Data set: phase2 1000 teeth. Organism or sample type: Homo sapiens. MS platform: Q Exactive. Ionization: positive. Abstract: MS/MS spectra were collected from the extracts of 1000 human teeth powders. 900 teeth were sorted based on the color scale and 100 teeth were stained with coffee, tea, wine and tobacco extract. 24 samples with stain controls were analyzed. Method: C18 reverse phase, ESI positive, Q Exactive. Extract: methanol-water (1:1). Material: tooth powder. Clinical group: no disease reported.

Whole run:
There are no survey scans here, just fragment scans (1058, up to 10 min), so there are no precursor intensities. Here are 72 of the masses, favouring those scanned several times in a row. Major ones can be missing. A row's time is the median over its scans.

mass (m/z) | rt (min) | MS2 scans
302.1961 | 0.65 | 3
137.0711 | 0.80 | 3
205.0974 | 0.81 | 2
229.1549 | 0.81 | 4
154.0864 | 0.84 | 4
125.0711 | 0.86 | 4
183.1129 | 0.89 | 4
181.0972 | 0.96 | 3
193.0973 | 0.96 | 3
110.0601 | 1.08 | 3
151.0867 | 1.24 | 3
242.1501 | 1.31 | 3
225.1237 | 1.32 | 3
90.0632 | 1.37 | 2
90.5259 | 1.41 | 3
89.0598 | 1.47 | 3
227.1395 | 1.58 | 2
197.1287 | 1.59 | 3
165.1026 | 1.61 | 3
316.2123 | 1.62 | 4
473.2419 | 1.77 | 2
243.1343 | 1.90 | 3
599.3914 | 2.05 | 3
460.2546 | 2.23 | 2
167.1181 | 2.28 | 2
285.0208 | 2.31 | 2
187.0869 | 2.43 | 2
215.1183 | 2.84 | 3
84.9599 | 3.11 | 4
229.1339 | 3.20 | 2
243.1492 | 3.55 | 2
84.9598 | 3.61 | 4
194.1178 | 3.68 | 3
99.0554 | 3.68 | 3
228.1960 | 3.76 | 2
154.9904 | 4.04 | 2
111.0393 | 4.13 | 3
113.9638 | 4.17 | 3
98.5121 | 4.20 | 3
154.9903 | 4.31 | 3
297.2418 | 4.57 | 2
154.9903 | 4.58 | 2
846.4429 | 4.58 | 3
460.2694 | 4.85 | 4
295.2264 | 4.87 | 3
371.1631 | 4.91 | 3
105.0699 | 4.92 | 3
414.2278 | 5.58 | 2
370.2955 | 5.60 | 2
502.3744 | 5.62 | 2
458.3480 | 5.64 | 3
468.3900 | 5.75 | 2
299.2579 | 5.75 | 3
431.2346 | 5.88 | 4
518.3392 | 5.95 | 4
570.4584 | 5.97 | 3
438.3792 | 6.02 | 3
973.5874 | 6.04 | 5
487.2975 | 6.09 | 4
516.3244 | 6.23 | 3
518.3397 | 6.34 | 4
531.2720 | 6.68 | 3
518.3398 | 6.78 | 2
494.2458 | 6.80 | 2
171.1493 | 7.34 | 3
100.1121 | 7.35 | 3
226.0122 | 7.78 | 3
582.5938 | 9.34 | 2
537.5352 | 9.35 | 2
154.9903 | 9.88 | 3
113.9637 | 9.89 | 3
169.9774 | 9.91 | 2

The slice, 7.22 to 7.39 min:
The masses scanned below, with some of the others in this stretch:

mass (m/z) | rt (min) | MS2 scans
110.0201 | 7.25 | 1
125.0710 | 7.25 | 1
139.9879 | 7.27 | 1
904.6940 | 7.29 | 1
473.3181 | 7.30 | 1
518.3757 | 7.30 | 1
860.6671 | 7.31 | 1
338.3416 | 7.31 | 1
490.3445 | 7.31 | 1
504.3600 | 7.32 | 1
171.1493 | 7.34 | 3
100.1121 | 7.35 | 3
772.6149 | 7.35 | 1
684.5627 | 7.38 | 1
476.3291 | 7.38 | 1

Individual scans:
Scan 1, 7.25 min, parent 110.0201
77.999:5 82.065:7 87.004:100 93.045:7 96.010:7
Likely inorganic or metal-containing ion. A better scan would help confirm this. Estimated probability 0.90.

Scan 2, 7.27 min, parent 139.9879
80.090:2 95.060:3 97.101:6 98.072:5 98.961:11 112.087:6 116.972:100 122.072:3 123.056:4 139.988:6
Not annotated.

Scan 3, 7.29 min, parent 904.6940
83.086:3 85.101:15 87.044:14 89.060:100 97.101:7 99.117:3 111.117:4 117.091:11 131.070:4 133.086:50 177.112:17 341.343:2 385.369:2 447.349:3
Likely formula C46H94O15 ([M+NH4]+, ion C46H98NO15+). Estimated probability 0.88. Class: Organooxygen compounds.
Peaks:
- 85.101 C6H13+
- 87.044 C4H7O2+
- 89.060 C4H9O2+
- 97.101 C7H13+
- 111.117 C8H15+
- 117.091 C6H13O2+
- 131.070 C6H11O3+
- 133.086 C6H13O3+
- 177.112 C8H17O4+
Ranked candidates for C46H94O15 [M+NH4]+:
- CCCCCCCCCCCCCCCCCCOCCOCCOCCOCCOCCOCCOCCOCCOCCOCCOCCOCCOCCOCCO, p=0.48
- not listed, p=0.52

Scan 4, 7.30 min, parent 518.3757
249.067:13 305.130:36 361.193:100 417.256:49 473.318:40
Formula candidates: C31H53NO3P+, score 0.24. Neutral losses: C2H7N to 473.318.

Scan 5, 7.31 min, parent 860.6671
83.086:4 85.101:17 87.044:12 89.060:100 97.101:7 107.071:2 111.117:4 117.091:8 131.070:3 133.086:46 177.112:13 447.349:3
Tentatively CCCCCCCCCCCCCCCCCCOCCOCCOCCOCCOCCOCCOCCOCCOCCOCCOCCOCCOCCO or a related isomer (C44H90O14, [M+NH4]+). Estimated probability 0.60. Class: Organooxygen compounds.
Peaks:
- 83.086 C6H11+
- 85.101 C6H13+
- 87.044 C4H7O2+
- 89.060 C4H9O2+
- 97.101 C7H13+
- 117.091 C6H13O2+
- 133.086 C6H13O3+
- 177.112 C8H17O4+

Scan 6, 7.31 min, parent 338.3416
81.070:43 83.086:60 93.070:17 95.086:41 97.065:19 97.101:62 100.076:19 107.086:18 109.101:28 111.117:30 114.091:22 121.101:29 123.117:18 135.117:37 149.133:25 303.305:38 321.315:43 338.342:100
Likely formula C22H43NO ([M+H]+, ion C22H44NO+). Estimated probability 0.98. Class: Fatty Acyls.
Peaks:
- 81.070 C6H9+
- 83.086 C6H11+
- 93.070 C7H9+
- 95.086 C7H11+
- 97.065 C6H9O+
- 97.101 C7H13+
- 100.076 C5H10NO+
- 107.086 C8H11+
- 109.101 C8H13+
- 111.117 C8H15+
- 114.091 C6H12NO+
- 121.101 C9H13+
- 123.117 C9H15+
- 135.117 C10H15+
- 149.133 C11H17+
- 303.305 C22H39+
- 321.315 C22H41O+
- 338.342 precursor

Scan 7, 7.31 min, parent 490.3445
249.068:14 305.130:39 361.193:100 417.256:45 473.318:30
Tentative composition C29H49NO3P+. Estimated probability 0.78. Class: Benzene and substituted derivatives.
Peaks:
- 249.068 C13H14O3P+
- 305.130 C17H22O3P+
- 361.193 C21H30O3P+
- 417.256 C25H38O3P+
- 473.318 C29H46O3P+

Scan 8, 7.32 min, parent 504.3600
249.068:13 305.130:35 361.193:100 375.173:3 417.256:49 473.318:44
Tentative composition C30H51NO3P+. Another ion of the same compound would help confirm this. Estimated probability 0.52.
Peaks:
- 249.068 C13H14O3P+
- 305.130 C17H22O3P+
- 361.193 C21H30O3P+
- 417.256 C25H38O3P+
- 473.318 C29H46O3P+

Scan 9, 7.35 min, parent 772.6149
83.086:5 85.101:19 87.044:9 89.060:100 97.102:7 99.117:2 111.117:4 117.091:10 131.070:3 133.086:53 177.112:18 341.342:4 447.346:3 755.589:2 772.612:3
Likely CCCCCCCCCCCCCCCCCCOCCOCCOCCOCCOCCOCCOCCOCCOCCOCCOCCO or a close isomer (C40H82O12, [M+NH4]+). Estimated probability 0.71. Class: Organooxygen compounds.
Peaks:
- 83.086 C6H11+
- 85.101 C6H13+
- 87.044 C4H7O2+
- 89.060 C4H9O2+
- 97.102 C7H13+
- 111.117 C8H15+
- 117.091 C6H13O2+
- 133.086 C6H13O3+
- 177.112 C8H17O4+
- 772.612 precursor

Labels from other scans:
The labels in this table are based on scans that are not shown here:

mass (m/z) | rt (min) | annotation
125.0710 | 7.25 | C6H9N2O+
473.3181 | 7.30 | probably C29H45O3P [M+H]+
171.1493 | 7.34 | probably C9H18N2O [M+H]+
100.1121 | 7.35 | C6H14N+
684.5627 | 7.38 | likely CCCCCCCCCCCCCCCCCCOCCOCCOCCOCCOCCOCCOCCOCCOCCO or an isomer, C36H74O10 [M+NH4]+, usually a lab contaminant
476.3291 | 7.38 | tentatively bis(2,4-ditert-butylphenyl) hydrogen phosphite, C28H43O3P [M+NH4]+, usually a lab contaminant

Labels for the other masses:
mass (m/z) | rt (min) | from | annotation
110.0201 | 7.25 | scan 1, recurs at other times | probably an inorganic or metal-containing ion (perhaps background, or a peak's tail)
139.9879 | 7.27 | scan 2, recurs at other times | unknown (perhaps background, or a peak's tail)
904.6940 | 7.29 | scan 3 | probably C46H94O15 [M+NH4]+
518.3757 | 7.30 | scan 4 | unknown
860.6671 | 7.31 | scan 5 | tentatively CCCCCCCCCCCCCCCCCCOCCOCCOCCOCCOCCOCCOCCOCCOCCOCCOCCOCCOCCO or an isomer, C44H90O14 [M+NH4]+, usually a lab contaminant
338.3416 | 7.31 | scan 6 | probably C22H43NO [M+H]+
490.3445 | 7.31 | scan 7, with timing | probably [M+NH4]+ of the molecule that gives 473.3181 (C29H45O3P)
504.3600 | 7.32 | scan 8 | tentatively C30H51NO3P+
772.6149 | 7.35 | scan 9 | likely CCCCCCCCCCCCCCCCCCOCCOCCOCCOCCOCCOCCOCCOCCOCCOCCOCCO or an isomer, C40H82O12 [M+NH4]+, usually a lab contaminant

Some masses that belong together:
- At 7.30 min, 2 masses probably come from one molecule, C29H45O3P: 473.3181 [M+H]+ and 490.3445 [M+NH4]+.